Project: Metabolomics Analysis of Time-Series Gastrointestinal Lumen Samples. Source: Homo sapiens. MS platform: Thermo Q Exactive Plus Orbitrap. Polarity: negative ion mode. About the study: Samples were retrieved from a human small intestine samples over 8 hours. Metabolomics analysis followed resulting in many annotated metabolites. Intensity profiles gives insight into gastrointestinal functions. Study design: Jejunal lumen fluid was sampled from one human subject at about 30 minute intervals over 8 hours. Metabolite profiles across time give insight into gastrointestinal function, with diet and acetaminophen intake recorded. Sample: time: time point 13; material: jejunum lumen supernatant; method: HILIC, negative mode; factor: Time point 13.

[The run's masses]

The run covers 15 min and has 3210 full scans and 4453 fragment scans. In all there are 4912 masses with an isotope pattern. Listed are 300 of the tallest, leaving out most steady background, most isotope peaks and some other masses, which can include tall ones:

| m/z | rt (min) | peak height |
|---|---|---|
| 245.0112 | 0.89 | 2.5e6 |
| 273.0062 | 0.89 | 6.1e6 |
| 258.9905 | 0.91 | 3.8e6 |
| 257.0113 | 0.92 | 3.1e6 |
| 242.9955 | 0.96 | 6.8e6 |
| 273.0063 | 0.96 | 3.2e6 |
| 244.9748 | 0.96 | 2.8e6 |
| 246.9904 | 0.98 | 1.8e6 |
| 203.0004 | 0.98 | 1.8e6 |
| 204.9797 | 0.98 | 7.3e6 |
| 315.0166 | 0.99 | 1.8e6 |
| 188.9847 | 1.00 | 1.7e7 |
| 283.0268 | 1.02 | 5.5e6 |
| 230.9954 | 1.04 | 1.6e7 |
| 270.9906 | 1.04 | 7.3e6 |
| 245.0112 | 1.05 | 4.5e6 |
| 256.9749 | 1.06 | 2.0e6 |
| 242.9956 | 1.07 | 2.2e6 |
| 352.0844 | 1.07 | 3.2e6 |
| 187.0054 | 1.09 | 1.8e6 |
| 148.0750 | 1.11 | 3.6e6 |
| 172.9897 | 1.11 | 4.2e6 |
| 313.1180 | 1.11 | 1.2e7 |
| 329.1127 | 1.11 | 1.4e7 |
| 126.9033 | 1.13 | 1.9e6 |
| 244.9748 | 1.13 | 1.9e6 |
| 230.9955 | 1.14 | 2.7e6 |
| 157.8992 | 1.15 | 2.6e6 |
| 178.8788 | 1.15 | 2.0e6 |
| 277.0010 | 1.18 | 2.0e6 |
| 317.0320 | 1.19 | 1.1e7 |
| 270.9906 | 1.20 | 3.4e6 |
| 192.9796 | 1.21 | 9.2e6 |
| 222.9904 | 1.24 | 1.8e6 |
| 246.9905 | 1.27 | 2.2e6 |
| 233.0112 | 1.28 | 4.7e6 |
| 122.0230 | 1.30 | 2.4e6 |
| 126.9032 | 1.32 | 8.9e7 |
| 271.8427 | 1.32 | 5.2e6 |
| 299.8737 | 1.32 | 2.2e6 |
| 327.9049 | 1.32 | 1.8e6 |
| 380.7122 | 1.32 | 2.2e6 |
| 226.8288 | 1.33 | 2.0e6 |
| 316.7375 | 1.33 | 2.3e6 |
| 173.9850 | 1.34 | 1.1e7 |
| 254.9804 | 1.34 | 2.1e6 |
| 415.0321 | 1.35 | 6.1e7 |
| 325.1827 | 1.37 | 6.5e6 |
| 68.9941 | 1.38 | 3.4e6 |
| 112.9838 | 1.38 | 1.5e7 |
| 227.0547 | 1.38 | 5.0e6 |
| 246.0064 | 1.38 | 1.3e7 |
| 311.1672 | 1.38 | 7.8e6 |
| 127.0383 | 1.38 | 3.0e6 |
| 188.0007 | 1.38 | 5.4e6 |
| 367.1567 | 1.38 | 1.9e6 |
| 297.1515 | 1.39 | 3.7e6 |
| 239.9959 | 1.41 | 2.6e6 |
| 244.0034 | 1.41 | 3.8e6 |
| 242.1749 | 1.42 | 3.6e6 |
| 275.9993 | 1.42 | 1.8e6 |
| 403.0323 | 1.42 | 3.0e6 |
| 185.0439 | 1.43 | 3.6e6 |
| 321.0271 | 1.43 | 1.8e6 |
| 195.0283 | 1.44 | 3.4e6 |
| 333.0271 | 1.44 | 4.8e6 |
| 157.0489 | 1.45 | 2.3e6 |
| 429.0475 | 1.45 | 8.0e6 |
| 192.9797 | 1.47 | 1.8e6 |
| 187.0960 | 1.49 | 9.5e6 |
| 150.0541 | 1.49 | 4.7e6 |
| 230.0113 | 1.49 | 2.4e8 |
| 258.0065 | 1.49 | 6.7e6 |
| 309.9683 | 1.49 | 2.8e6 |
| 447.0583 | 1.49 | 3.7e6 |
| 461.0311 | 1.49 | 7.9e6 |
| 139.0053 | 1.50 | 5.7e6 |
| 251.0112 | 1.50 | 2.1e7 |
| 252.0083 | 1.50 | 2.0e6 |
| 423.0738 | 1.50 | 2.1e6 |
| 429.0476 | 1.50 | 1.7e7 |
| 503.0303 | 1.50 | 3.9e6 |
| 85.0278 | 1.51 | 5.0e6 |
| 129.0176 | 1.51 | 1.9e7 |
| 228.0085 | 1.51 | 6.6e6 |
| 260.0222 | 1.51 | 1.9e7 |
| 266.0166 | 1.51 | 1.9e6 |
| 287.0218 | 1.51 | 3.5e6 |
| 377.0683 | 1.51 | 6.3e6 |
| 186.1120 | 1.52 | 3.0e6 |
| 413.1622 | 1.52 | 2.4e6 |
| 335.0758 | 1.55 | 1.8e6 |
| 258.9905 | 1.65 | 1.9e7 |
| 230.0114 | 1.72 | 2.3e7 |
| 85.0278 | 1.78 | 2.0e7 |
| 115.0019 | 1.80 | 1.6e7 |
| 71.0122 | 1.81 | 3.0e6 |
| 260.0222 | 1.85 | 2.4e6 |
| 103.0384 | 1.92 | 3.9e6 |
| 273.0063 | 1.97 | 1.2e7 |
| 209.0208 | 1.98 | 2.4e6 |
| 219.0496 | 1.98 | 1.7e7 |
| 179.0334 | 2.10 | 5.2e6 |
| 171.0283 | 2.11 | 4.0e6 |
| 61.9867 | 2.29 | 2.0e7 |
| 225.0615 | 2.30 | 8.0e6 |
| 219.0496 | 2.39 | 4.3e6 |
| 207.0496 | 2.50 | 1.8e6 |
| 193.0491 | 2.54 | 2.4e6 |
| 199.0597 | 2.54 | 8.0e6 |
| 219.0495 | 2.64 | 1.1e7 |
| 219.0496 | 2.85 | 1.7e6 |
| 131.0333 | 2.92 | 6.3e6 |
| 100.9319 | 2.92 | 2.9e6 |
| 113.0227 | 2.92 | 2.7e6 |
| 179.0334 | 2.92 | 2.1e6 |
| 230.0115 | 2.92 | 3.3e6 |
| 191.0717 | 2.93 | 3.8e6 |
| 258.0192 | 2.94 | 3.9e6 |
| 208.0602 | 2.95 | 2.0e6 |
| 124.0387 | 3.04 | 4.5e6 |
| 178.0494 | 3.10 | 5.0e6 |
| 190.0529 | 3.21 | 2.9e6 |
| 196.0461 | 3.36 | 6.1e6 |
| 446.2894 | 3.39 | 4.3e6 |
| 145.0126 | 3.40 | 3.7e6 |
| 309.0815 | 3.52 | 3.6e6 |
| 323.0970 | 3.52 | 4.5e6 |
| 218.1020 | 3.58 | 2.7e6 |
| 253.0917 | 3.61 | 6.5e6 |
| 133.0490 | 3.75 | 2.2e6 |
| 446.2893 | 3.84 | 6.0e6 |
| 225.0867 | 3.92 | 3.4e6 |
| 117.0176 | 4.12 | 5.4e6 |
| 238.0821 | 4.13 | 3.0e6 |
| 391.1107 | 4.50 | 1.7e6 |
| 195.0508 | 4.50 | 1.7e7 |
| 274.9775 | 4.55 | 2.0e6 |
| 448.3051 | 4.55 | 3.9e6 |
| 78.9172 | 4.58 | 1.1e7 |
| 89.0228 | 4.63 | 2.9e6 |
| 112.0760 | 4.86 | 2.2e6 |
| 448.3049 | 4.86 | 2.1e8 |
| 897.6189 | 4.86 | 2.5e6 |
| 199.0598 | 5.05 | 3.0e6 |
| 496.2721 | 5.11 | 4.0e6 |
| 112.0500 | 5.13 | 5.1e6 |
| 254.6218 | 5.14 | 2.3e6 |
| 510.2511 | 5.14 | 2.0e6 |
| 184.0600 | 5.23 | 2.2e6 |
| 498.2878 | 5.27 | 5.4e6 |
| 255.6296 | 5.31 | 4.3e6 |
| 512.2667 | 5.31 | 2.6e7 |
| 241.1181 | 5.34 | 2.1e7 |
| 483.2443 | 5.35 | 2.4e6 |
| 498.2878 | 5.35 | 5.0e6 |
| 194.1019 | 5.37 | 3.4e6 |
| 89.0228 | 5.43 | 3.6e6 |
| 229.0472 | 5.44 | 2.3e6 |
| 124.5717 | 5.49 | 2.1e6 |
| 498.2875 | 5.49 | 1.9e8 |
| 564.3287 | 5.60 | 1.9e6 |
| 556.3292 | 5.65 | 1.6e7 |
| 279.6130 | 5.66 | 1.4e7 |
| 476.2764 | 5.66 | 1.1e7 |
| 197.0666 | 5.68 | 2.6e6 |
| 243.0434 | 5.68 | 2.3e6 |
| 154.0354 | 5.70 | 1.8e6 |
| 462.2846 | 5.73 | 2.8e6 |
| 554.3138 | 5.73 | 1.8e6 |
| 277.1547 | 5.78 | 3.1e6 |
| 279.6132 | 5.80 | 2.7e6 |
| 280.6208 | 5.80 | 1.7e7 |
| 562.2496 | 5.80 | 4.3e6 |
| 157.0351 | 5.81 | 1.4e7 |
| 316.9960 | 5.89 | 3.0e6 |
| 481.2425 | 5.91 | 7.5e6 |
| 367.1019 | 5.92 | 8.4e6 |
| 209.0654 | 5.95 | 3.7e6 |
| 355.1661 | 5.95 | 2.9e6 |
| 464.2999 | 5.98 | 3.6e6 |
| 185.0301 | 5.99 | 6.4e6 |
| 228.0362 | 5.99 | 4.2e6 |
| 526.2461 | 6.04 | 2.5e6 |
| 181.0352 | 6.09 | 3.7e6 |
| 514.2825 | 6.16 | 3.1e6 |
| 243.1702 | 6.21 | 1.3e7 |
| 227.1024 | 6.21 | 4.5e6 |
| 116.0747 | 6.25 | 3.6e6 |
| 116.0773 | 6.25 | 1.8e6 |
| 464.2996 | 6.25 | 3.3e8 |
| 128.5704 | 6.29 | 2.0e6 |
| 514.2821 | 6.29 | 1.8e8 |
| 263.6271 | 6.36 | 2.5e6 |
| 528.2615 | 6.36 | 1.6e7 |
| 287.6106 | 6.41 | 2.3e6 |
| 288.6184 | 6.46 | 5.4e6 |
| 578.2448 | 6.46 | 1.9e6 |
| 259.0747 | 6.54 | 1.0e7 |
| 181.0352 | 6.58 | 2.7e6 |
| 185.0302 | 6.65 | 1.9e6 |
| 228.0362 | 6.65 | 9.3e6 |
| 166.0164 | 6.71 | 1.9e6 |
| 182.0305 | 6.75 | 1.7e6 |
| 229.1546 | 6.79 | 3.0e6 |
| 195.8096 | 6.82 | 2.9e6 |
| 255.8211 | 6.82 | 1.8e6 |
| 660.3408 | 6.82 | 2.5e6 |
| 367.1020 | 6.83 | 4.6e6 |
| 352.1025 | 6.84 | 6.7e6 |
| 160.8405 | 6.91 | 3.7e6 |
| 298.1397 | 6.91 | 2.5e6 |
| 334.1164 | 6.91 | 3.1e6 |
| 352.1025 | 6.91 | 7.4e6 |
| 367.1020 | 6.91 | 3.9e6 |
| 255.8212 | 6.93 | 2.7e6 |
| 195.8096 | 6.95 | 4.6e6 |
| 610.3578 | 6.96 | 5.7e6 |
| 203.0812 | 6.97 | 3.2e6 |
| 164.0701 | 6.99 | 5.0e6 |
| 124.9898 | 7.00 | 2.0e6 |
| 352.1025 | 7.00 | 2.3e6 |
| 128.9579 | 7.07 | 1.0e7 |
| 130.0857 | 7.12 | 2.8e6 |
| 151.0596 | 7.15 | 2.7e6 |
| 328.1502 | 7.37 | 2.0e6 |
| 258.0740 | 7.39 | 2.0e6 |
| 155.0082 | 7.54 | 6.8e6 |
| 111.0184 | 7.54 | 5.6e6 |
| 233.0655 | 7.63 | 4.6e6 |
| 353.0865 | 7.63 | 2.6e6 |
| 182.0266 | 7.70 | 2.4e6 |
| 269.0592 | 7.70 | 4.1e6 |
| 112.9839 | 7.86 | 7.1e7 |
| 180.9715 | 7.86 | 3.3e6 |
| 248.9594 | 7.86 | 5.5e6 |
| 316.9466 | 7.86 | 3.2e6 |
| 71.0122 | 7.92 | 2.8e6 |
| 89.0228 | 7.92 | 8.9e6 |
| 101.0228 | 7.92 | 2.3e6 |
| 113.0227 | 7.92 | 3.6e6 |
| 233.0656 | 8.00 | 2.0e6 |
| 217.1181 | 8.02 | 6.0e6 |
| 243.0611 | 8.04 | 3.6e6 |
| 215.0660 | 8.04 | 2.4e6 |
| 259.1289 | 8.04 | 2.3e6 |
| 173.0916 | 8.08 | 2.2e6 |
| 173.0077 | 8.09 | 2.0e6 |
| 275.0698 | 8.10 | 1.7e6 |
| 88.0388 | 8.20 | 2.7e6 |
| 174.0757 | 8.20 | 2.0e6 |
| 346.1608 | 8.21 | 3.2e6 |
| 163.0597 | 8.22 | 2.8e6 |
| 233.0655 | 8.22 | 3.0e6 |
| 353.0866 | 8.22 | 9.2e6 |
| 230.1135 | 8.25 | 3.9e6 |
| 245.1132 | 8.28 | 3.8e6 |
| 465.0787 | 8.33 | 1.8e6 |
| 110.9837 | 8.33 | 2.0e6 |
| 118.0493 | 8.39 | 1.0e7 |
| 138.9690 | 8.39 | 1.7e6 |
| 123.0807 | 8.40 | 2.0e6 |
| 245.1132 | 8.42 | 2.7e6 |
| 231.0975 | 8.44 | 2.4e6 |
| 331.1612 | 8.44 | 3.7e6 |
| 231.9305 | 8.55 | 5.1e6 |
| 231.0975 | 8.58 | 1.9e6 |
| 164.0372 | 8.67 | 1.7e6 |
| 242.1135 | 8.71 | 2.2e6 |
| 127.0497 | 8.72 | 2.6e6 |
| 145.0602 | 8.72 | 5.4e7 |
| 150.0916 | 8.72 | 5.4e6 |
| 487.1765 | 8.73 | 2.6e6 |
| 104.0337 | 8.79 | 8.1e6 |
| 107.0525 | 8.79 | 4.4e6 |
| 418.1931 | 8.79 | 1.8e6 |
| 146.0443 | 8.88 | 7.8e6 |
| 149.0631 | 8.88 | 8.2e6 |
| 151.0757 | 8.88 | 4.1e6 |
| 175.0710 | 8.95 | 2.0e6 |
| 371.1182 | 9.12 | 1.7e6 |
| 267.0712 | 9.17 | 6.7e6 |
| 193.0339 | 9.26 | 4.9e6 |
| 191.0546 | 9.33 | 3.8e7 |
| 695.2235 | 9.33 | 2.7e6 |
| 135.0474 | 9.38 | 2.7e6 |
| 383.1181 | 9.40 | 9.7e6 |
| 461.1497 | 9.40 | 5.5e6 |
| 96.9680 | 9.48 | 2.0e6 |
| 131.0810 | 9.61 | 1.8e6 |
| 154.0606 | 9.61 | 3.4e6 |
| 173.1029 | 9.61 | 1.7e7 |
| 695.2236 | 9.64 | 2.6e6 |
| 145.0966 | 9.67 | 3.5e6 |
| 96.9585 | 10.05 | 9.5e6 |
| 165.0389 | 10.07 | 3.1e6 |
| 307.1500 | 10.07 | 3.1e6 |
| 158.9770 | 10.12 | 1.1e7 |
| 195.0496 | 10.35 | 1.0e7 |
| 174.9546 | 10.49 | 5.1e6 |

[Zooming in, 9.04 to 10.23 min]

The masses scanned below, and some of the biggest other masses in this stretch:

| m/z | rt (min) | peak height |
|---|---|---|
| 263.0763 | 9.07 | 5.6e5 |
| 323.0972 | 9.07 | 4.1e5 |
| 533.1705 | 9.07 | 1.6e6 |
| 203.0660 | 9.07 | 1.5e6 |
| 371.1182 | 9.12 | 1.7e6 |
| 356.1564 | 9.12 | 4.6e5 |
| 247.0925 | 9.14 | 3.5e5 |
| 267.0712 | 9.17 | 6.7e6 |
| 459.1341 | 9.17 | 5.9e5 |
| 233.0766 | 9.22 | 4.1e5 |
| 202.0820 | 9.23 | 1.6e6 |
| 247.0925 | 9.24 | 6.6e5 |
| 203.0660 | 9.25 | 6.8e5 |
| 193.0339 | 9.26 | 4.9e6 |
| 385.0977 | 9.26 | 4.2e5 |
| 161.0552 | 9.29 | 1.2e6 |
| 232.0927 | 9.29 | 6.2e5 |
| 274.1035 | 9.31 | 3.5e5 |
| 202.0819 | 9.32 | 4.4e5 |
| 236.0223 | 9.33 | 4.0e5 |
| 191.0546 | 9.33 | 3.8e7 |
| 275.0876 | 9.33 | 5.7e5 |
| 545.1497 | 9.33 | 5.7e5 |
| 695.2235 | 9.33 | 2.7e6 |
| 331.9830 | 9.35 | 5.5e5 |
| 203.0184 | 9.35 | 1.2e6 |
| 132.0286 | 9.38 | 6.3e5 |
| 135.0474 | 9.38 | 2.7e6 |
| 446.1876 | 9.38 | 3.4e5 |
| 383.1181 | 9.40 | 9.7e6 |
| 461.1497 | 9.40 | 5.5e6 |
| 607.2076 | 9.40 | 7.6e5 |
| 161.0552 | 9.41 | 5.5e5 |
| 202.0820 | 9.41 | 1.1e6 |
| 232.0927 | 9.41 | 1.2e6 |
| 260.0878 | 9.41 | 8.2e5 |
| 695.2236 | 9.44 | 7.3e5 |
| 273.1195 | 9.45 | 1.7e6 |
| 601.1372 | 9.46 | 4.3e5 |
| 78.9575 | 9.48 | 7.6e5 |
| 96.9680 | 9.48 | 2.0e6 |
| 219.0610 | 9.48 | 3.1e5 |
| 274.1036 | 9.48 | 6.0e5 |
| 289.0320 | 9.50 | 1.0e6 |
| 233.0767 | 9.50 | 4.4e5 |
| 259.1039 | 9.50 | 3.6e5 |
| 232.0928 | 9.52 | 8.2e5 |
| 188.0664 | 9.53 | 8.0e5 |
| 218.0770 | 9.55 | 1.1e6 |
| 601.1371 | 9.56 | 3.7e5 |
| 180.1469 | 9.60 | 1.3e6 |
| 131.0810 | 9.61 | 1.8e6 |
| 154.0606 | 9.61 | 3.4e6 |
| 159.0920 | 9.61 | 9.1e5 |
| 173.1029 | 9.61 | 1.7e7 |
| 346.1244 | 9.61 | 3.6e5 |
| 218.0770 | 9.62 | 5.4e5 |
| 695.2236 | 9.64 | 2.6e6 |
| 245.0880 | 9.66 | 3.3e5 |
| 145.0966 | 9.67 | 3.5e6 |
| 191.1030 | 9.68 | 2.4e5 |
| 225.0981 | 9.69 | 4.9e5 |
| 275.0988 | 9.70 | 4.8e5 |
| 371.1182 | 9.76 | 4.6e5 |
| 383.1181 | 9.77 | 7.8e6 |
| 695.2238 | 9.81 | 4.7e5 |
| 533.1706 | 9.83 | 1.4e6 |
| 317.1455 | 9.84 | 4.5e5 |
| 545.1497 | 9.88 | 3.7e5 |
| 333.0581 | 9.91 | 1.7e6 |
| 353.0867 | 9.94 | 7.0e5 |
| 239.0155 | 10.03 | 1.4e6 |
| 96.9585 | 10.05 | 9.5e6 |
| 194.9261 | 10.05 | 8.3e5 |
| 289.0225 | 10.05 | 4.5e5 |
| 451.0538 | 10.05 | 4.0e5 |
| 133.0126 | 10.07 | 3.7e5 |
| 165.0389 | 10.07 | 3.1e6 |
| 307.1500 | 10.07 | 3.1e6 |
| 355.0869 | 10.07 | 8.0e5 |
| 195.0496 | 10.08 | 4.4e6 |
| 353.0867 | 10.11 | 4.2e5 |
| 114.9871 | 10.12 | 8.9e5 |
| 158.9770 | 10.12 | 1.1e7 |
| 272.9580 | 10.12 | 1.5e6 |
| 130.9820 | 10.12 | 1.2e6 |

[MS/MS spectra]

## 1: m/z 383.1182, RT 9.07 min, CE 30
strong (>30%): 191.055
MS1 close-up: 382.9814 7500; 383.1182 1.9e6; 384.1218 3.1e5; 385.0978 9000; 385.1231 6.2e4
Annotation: Composition C14H23O12-; not identified further. A better scan would help confirm this.
Peaks: 191.055: C7H11O6-

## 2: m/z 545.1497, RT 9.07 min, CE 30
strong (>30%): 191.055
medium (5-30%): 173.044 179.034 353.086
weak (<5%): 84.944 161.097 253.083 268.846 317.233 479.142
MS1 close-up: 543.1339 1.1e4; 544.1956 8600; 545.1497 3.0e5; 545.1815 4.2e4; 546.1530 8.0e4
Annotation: Tentative composition C23H29O15-.
Peaks: 353.086: C16H17O9-; 191.055: C7H11O6-; 179.034: C9H7O4-; 173.044: C7H9O5-

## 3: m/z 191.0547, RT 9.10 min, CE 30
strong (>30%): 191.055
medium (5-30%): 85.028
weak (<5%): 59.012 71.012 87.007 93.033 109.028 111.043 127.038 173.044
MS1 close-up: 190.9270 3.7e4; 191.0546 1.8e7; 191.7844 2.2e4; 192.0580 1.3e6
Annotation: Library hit: Quinic acid; C7H12O6; [M-H]-; C1(O)CC(O)(C(=O)O)CC(O)C1O.
Peaks: 191.055: C7H11O6- (precursor); 173.044: C7H9O5- (H2O lost); 127.038: C6H7O3- (CH2O2 + H2O lost); 111.043: C6H7O2- (CH4O4 lost); 109.028: C6H5O2-; 93.033: C6H5O-; 87.007: C3H3O3-; 85.028: C4H5O2-; 71.012: C3H3O2-; 59.012: C2H3O2- acetate or sugar cross-ring ion

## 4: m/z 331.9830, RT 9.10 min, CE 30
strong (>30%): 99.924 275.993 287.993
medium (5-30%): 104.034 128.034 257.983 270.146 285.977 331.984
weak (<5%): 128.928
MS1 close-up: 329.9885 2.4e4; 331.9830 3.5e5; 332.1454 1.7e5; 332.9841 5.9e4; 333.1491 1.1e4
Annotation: Losses from the precursor: CO2 to 287.993, CH2O2 to 285.977, C2H2O3 to 257.983. Small ions: 128.034 C5H6NO3-, 104.034 C3H6NO3-. Formula: undetermined. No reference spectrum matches.

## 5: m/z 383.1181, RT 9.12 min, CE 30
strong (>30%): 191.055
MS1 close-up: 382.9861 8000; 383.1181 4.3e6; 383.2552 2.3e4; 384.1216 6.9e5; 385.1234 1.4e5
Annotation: Composition C14H23O12-; not identified further.
Peaks: 191.055: C7H11O6-

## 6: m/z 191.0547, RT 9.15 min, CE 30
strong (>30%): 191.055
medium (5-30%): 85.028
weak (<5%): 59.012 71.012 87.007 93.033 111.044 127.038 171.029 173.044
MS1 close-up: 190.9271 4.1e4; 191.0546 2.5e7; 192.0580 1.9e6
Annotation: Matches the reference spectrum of Quinic acid. Formula C7H12O6, ion [M-H]-, structure O=C(O)C1(O)CC(O)C(O)C(O)C1. Regioisomers cannot be ruled out by MS2.
Peaks: 191.055: C7H11O6- (precursor); 173.044: C7H9O5- (H2O lost); 127.038: C6H7O3- (CH2O2 + H2O lost); 111.044: C6H7O2- (CH4O4 lost); 93.033: C6H5O-; 87.007: C3H3O3-; 85.028: C4H5O2-; 71.012: C3H3O2-; 59.012: C2H3O2- acetate or sugar cross-ring ion

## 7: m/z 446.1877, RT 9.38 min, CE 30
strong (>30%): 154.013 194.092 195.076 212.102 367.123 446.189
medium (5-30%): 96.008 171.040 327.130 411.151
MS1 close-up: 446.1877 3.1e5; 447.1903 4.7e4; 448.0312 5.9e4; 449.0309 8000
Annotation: Small ions: 154.013 C6H4NO4-. Tentative formulas, best first: C22H28N3O7- 0.12. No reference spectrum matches.

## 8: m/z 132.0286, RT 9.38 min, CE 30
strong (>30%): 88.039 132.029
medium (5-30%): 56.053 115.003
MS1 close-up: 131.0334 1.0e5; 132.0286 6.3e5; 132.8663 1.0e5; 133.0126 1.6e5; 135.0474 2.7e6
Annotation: Tentative composition C4H6NO4-.
Peaks: 132.029: C4H6NO4- (precursor); 115.003: C4H3O4- (NH3 lost); 88.039: C3H6NO2- (CO2 lost)
Ranked candidates for C4H7NO4 [M-H]-: Aspartic acid, NC(CC(=O)O)C(=O)O 0.47; none of these 0.53

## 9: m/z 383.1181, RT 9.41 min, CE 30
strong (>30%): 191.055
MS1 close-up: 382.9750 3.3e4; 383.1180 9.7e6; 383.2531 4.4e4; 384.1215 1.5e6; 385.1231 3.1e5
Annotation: Tentative composition C14H23O12-.
Peaks: 191.055: C7H11O6-

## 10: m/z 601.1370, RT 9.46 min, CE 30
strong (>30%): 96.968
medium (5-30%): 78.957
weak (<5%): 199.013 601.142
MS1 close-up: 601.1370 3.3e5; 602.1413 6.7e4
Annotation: Tentative composition C23H30NaO17-. This ion alone may not settle the call. Some main peaks are unassigned, so the spectrum may be mixed.

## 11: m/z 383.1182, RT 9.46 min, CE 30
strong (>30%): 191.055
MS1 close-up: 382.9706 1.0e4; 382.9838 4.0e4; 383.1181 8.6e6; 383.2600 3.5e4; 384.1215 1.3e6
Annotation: Tentative composition C14H23O12-.
Peaks: 191.055: C7H11O6-

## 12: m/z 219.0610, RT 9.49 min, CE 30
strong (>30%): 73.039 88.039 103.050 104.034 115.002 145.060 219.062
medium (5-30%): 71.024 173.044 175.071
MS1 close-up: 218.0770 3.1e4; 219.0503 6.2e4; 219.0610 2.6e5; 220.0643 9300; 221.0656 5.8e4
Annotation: Losses from the precursor: CO2 to 175.071, C2H2O3 to 145.060. Tentative formulas, best first: C7H11N2O6- 0.87. If right, neutral C7H12N2O6, [M-H]-. Under C7H11N2O6-: fragment formulas: 175.071 C6H11N2O4-, 145.060 C5H9N2O3-, 115.002 C4H3O4-, 104.034 C3H6NO3-, 103.050 C3H7N2O2-, 88.039 C3H6NO2-, 73.039 C2H5N2O-, 71.024 C2H3N2O-. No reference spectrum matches.

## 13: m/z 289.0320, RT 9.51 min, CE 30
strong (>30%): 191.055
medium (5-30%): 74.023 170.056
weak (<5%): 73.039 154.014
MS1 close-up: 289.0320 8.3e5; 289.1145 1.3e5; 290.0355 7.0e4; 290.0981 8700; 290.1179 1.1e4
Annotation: Tentative composition C7H14O10P-.
Peaks: 191.055: C7H11O6- (H3PO4 lost)
Ranked candidates for C7H15O10P [M-H]-: O=C(O)C(O)CC(O)C(O)C(O)COP(=O)(O)O (in silico) 0.09; O=C(O)CC(O)C(O)C(O)C(O)COP(=O)(O)O (in silico) 0.04; none of these 0.87

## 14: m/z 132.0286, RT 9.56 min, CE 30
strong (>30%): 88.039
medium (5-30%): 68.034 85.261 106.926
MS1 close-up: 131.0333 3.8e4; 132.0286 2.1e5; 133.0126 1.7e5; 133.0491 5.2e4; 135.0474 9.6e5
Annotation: Tentative composition C4H6NO4-.
Peaks: 88.039: C3H6NO2- (CO2 lost)
Ranked candidates for C4H7NO4 [M-H]-: Aspartic acid, NC(CC(=O)O)C(=O)O 0.34; none of these 0.66

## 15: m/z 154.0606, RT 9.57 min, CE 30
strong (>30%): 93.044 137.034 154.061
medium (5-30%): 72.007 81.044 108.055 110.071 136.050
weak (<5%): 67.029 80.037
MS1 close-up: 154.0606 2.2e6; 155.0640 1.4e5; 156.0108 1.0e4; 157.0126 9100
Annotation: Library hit: histidine; C6H9N3O2; [M-H]-; NC(Cc1c[nH]cn1)C(=O)O.
Peaks: 154.061: C6H8N3O2- (precursor); 137.034: C6H5N2O2- (NH3 lost); 136.050: C6H6N3O- (H2O lost); 110.071: C5H8N3- (CO2 lost); 108.055: C5H6N3- (CH2O2 lost); 93.044: C5H5N2- (CH3NO2 lost); 81.044: C4H5N2- (C2H3NO2 lost); 72.007: C2H2NO2- (C4H6N2 lost); 67.029: C3H3N2- (C3H5NO2 lost)

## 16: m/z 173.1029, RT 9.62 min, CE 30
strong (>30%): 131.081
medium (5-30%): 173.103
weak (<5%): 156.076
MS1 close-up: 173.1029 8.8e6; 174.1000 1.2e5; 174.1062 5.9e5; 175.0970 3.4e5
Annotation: C6H14N4O2, seen as [M-H]-; assigned to Arginine, NC(N)=NCCCC(N)C(=O)O. Likely class: Carboxylic acids and derivatives.
Peaks: 173.103: C6H13N4O2- (precursor); 156.076: C6H10N3O2- (NH3 lost); 131.081: C5H11N2O2- (CH2N2 lost)
Ranked candidates for C6H14N4O2 [M-H]-: Arginine, NC(N)=NCCCC(N)C(=O)O 0.92; none of these 0.08

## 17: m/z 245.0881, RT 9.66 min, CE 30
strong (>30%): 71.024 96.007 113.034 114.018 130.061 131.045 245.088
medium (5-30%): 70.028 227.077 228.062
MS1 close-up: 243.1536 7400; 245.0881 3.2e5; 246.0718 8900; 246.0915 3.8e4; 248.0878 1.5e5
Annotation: Composition C8H13N4O5-; not identified further.
Peaks: 245.088: C8H13N4O5- (precursor); 228.062: C8H10N3O5- (NH3 lost); 227.077: C8H11N4O4- (H2O lost); 131.045: C4H7N2O3-; 130.061: C4H8N3O2-; 114.018: C4H4NO3-; 113.034: C4H5N2O2-; 96.007: C4H2NO2-; 71.024: C2H3N2O-; 70.028: C3H4NO-

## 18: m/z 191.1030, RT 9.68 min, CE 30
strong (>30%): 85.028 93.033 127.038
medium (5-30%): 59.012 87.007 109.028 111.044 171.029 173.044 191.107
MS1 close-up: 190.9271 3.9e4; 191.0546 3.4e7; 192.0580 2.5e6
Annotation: Small ions: 87.007 C3H3O3-, 59.012 C2H3O2-. Formula: undetermined. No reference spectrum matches. The spectrum may be mixed.

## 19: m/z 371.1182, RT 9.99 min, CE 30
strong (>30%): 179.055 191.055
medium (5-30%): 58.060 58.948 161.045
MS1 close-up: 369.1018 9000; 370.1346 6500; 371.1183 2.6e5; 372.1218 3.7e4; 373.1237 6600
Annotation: Composition C13H23O12-; not identified further.
Peaks: 191.055: C7H11O6-; 179.055: C6H11O6-; 161.045: C6H9O5-

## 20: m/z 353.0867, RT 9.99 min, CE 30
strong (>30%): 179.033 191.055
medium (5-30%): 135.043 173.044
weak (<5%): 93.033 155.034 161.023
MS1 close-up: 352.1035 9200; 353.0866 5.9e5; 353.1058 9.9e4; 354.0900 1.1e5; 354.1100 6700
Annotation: C16H18O9, seen as [M-H]-. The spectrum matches Chlorogenic Acid, O=C(C=Cc1ccc(O)c(O)c1)OC1CC(O)(C(=O)O)CC(O)C1O (MSI level 2). Could also be Cryptochlorogenic acid (O=C(C=Cc1ccc(O)c(O)c1)OC1C(O)CC(O)(C(=O)O)CC1O).
Peaks: 191.055: C7H11O6-; 179.033: C9H7O4-; 173.044: C7H9O5-; 161.023: C9H5O3-; 155.034: C7H7O4-; 135.043: C8H7O2-

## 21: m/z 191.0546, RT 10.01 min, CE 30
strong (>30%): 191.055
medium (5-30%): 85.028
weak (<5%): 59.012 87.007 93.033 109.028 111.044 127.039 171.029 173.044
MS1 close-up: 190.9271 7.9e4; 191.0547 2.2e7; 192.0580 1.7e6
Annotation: Neutral formula C7H12O6 ([M-H]-); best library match Quinic acid, SMILES O=C(O)C1(O)CC(O)C(O)C(O)C1.
Peaks: 191.055: C7H11O6- (precursor); 173.044: C7H9O5- (H2O lost); 127.039: C6H7O3- (CH2O2 + H2O lost); 111.044: C6H7O2- (CH4O4 lost); 109.028: C6H5O2-; 93.033: C6H5O-; 87.007: C3H3O3-; 85.028: C4H5O2-; 59.012: C2H3O2- acetate or sugar cross-ring ion

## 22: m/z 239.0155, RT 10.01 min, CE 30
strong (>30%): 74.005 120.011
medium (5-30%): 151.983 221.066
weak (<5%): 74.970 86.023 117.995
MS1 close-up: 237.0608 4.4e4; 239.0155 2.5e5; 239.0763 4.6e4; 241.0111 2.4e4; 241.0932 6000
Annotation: Level 2: Cystine | C6H12N2O4S2 | [M-H]- | NC(CSSCC(N)C(=O)O)C(=O)O.
Peaks: 151.983: C3H6NO2S2- (C3H5NO2 lost); 120.011: C3H6NO2S-; 117.995: C3H4NO2S-; 86.023: C3H4NO2-; 74.005: C2H4NS-

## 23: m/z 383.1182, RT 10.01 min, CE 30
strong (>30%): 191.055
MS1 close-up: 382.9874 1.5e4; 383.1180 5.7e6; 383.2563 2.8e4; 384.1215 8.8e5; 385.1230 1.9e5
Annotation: Composition C14H23O12-; not identified further.
Peaks: 191.055: C7H11O6-

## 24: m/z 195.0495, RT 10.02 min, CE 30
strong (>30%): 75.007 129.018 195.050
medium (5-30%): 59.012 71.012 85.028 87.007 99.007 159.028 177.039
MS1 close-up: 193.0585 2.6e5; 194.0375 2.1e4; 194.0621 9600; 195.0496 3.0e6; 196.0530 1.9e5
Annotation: Tentative: Gluconic acid (C6H12O7, [M-H]-), C(O)(C(=O)O)C(O)C(O)C(O)CO, or a close isomer.
Peaks: 195.050: C6H11O7- (precursor); 177.039: C6H9O6- (H2O lost); 159.028: C6H7O5- (2 H2O lost); 129.018: C5H5O4-; 99.007: C4H3O3-; 87.007: C3H3O3-; 85.028: C4H5O2-; 75.007: C2H3O3-; 71.012: C3H3O2-; 59.012: C2H3O2-

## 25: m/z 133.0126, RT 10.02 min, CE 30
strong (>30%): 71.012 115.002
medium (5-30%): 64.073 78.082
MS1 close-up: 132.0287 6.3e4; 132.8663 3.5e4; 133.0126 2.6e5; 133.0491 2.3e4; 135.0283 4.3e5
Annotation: Composition C4H5O5-; not identified further.
Peaks: 115.002: C4H3O4- (H2O lost); 71.012: C3H3O2- (CH2O3 lost)

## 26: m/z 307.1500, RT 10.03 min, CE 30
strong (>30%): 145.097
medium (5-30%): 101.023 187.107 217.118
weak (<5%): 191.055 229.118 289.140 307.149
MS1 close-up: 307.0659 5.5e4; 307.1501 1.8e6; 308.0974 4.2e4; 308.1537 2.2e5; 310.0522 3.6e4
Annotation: [M-H]- of C12H24N2O7, probably fructosyl-lysine, NC(CCCCNCC(=O)C(O)C(O)C(O)CO)C(=O)O.
Peaks: 307.149: C12H23N2O7- (precursor); 217.118: C9H17N2O4- (C3H6O3 lost); 187.107: C8H15N2O3-; 145.097: C6H13N2O2-; 101.023: C4H5O3-
Ranked candidates for C12H24N2O7 [M-H]-: fructosyl-lysine, NC(CCCCNCC(=O)C(O)C(O)C(O)CO)C(=O)O 0.85; none of these 0.15

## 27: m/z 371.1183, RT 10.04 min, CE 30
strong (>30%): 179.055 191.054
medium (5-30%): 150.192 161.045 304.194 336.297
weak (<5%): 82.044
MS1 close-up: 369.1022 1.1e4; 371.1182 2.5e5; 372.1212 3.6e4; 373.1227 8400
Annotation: Composition C13H23O12-; not identified further.
Peaks: 191.054: C7H11O6-; 179.055: C6H11O6-

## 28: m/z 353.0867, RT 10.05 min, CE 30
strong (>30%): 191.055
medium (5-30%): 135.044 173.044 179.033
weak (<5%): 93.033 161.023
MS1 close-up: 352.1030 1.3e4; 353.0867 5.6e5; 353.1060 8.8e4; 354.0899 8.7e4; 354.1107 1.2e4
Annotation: C16H18O9, seen as [M-H]-. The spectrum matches Chlorogenic Acid, O=C(C=Cc1ccc(O)c(O)c1)OC1CC(O)(C(=O)O)CC(O)C1O (MSI level 2). Ambiguous: Cryptochlorogenic acid (O=C(C=Cc1ccc(O)c(O)c1)OC1C(O)CC(O)(C(=O)O)CC1O) fits too.
Peaks: 191.055: C7H11O6-; 179.033: C9H7O4-; 173.044: C7H9O5-; 161.023: C9H5O3-; 135.044: C8H7O2-

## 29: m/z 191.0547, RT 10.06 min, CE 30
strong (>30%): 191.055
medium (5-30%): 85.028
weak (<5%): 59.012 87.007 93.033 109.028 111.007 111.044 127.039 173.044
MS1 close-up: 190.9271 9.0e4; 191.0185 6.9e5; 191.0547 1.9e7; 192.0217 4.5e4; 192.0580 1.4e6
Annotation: [M-H]-, C7H12O6, O=C(O)C1(O)CC(O)C(O)C(O)C1, Quinic acid [level 2].
Peaks: 191.055: C7H11O6- (precursor); 173.044: C7H9O5- (H2O lost); 127.039: C6H7O3- (CH2O2 + H2O lost); 111.044: C6H7O2- (CH4O4 lost); 109.028: C6H5O2-; 93.033: C6H5O-; 87.007: C3H3O3-; 85.028: C4H5O2-; 59.012: C2H3O2- acetate or sugar cross-ring ion

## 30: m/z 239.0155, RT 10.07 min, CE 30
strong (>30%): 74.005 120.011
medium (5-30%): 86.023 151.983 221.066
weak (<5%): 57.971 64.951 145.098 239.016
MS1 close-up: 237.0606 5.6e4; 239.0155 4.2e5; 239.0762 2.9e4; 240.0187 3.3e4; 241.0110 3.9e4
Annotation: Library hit: Cystine; C6H12N2O4S2; [M-H]-; NC(CSSCC(N)C(=O)O)C(=O)O.
Peaks: 239.016: C6H11N2O4S2- (precursor); 151.983: C3H6NO2S2- (C3H5NO2 lost); 120.011: C3H6NO2S-; 86.023: C3H4NO2-; 74.005: C2H4NS-; 64.951: HS2-

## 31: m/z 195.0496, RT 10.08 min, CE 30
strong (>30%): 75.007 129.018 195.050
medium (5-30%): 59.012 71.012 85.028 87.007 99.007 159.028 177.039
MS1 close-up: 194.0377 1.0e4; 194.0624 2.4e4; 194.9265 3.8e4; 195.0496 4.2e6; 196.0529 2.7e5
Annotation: Level 3: C6H12O7 | [M-H]- | Gluconic acid or isomer | C(O)C(O)C(O)C(O)C(O)C(=O)O No standard was run, so an isomer is possible.
Peaks: 195.050: C6H11O7- (precursor); 177.039: C6H9O6- (H2O lost); 159.028: C6H7O5- (2 H2O lost); 129.018: C5H5O4-; 99.007: C4H3O3-; 87.007: C3H3O3-; 85.028: C4H5O2-; 75.007: C2H3O3-; 71.012: C3H3O2-; 59.012: C2H3O2-

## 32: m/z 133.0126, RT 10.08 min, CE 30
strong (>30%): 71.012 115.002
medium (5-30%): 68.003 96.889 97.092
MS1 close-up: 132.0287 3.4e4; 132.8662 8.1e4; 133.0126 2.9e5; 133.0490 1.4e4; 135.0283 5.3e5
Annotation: Tentative composition C4H5O5-.
Peaks: 115.002: C4H3O4- (H2O lost); 71.012: C3H3O2- (CH2O3 lost)

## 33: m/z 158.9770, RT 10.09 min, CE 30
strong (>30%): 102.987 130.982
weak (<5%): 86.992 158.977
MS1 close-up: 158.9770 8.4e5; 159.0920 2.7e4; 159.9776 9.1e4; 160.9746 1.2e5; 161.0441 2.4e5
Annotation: Reads as magnesium adduct ion (MgC3H3O6-).

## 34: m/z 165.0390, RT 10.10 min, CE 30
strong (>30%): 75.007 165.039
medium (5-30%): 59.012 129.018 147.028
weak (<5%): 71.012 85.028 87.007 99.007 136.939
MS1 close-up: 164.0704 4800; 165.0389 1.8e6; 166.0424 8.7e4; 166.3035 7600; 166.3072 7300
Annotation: [M-H]- of C5H10O6, probably Xylonic acid, O=C(O)C(O)C(O)C(O)CO.
Peaks: 165.039: C5H9O6- (precursor); 147.028: C5H7O5- (H2O lost); 129.018: C5H5O4- (2 H2O lost); 99.007: C4H3O3-; 85.028: C4H5O2- (CH4O4 lost); 75.007: C2H3O3- (C3H6O3 lost); 71.012: C3H3O2- (C2H6O4 lost); 59.012: C2H3O2- acetate or sugar cross-ring ion
Ranked candidates for C5H10O6 [M-H]-: Xylonic acid, O=C(O)C(O)C(O)C(O)CO 0.78; none of these 0.22

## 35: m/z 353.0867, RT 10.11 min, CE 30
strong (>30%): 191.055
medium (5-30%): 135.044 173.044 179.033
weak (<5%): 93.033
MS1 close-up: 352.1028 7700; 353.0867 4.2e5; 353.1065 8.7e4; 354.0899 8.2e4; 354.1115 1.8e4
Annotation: Composition C16H17O9-; not identified further.
Peaks: 191.055: C7H11O6-; 179.033: C9H7O4-; 173.044: C7H9O5-; 135.044: C8H7O2-

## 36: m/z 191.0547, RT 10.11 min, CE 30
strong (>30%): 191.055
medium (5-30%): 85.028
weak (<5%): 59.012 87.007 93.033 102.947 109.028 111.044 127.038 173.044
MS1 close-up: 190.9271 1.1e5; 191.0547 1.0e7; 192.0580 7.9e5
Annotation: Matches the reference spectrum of Quinic acid. Formula C7H12O6, ion [M-H]-, structure C1C(O)C(O)C(O)CC1(O)C(=O)O.
Peaks: 191.055: C7H11O6- (precursor); 173.044: C7H9O5- (H2O lost); 127.038: C6H7O3- (CH2O2 + H2O lost); 111.044: C6H7O2- (CH4O4 lost); 109.028: C6H5O2-; 93.033: C6H5O-; 87.007: C3H3O3-; 85.028: C4H5O2-; 59.012: C2H3O2- acetate or sugar cross-ring ion

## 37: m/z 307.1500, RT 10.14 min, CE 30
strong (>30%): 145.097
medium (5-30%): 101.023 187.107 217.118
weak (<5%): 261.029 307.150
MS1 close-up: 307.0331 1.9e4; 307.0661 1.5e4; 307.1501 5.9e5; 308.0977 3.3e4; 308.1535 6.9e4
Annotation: [M-H]- of C12H24N2O7, probably fructosyl-lysine, NC(CCCCNCC(=O)C(O)C(O)C(O)CO)C(=O)O.
Peaks: 307.150: C12H23N2O7- (precursor); 217.118: C9H17N2O4- (C3H6O3 lost); 187.107: C8H15N2O3-; 145.097: C6H13N2O2-; 101.023: C4H5O3-
Ranked candidates for C12H24N2O7 [M-H]-: fructosyl-lysine, NC(CCCCNCC(=O)C(O)C(O)C(O)CO)C(=O)O 0.85; none of these 0.15

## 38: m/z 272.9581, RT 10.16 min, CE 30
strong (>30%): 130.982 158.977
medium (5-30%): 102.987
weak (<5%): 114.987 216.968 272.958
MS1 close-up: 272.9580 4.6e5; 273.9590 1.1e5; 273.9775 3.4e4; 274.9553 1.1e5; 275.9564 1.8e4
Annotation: Reads as inorganic or metal-containing ion.

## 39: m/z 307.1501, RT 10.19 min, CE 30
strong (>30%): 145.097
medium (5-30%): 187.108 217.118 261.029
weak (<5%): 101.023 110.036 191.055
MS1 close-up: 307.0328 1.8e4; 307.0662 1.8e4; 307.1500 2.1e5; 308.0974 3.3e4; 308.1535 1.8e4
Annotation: [M-H]- of C12H24N2O7, probably fructosyl-lysine, NC(CCCCNCC(=O)C(O)C(O)C(O)CO)C(=O)O.
Peaks: 217.118: C9H17N2O4- (C3H6O3 lost); 191.055: C7H11O6-; 187.108: C8H15N2O3-; 145.097: C6H13N2O2-; 101.023: C4H5O3-
Ranked candidates for C12H24N2O7 [M-H]-: fructosyl-lysine, NC(CCCCNCC(=O)C(O)C(O)C(O)CO)C(=O)O 0.84; none of these 0.16

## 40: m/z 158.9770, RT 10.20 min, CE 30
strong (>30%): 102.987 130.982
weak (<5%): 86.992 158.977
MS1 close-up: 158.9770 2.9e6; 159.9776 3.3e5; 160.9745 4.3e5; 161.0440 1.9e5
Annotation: Reads as magnesium adduct ion (MgC3H3O6-).

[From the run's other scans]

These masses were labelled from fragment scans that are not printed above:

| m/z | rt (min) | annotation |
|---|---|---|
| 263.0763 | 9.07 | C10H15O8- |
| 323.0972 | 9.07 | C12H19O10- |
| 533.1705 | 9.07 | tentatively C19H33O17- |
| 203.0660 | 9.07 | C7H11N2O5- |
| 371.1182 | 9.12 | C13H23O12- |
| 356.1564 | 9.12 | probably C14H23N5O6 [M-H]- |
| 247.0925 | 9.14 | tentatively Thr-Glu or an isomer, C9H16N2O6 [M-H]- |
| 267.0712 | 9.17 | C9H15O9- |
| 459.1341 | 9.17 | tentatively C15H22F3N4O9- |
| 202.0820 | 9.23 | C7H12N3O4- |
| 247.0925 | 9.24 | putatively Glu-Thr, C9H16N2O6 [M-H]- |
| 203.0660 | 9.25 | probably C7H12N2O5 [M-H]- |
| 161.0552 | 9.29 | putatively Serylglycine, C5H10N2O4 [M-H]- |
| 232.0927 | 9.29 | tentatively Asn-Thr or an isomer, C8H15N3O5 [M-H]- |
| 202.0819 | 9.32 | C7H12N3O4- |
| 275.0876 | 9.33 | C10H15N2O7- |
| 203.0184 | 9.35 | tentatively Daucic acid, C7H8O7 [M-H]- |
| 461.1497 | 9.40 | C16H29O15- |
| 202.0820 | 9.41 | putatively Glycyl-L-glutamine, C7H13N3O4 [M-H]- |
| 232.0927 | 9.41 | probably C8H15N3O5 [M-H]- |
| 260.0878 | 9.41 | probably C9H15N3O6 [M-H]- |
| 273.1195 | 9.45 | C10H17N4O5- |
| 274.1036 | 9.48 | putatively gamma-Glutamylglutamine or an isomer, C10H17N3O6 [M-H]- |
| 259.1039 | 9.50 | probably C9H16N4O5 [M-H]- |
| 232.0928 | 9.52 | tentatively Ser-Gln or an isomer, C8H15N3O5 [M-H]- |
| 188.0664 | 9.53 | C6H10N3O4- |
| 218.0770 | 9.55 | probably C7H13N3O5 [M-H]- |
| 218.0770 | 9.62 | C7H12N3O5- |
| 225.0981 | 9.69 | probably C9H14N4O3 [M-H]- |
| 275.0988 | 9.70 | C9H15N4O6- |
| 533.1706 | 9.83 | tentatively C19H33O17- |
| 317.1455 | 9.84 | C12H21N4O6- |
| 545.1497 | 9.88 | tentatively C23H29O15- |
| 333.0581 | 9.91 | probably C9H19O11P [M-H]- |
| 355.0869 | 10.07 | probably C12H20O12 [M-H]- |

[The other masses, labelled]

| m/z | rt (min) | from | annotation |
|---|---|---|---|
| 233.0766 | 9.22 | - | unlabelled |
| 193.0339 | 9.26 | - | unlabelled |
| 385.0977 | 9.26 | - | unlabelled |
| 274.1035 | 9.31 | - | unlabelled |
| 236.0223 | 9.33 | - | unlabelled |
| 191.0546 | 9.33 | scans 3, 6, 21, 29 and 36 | putatively Quinic acid, C7H12O6 [M-H]- |
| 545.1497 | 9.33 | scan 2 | tentatively C23H29O15- |
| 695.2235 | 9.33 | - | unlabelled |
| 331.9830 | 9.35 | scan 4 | unlabelled |
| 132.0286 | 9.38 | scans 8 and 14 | tentatively C4H6NO4- |
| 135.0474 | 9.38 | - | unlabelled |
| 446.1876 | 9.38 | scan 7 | unlabelled |
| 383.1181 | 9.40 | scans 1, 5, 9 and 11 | probably C14H23O12- |
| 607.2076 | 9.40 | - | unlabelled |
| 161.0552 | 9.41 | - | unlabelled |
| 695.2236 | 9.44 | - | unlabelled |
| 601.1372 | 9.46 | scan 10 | tentatively C23H30NaO17- (the spectrum may be mixed) |
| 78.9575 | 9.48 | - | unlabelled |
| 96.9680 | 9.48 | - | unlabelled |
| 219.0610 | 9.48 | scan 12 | unlabelled |
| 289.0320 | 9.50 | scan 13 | tentatively C7H14O10P- |
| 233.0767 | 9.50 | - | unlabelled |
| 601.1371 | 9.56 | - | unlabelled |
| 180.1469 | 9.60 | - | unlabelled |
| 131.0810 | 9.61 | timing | probably an in-source fragment of the molecule that gives 173.1029 (Arginine) |
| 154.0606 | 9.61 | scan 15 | putatively histidine, C6H9N3O2 [M-H]- |
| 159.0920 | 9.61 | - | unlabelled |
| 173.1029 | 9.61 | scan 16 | Arginine, C6H14N4O2 [M-H]- |
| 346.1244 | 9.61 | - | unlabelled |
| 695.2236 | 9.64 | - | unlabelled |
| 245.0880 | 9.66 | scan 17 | C8H13N4O5- |
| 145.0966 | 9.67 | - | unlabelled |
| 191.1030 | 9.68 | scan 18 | unlabelled |
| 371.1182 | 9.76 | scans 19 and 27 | C13H23O12- |
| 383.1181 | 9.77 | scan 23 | C14H23O12- |
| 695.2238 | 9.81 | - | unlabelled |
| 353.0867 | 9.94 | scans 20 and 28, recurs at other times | putatively Chlorogenic Acid or an isomer, C16H18O9 [M-H]- (perhaps background, or a peak's tail) |
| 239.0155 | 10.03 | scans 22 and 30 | putatively Cystine, C6H12N2O4S2 [M-H]- |
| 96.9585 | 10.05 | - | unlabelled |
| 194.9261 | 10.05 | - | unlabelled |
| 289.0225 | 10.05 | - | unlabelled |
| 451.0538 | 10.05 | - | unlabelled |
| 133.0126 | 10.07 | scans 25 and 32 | C4H5O5- |
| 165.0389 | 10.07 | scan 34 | likely Xylonic acid, C5H10O6 [M-H]- |
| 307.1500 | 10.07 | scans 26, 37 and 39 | likely fructosyl-lysine, C12H24N2O7 [M-H]- |
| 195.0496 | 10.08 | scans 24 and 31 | tentatively Gluconic acid or an isomer, C6H12O7 [M-H]- |
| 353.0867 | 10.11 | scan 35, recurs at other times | C16H17O9- (perhaps background, or a peak's tail) |
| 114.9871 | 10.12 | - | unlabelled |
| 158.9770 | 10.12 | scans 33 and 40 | probably a magnesium adduct ion |
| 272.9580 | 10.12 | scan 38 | probably an inorganic or metal-containing ion |
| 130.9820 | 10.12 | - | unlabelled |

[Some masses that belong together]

- At 9.61 min, 2 masses probably come from one molecule, Arginine (C6H14N4O2): 173.1029 [M-H]- and 131.0810 fragment.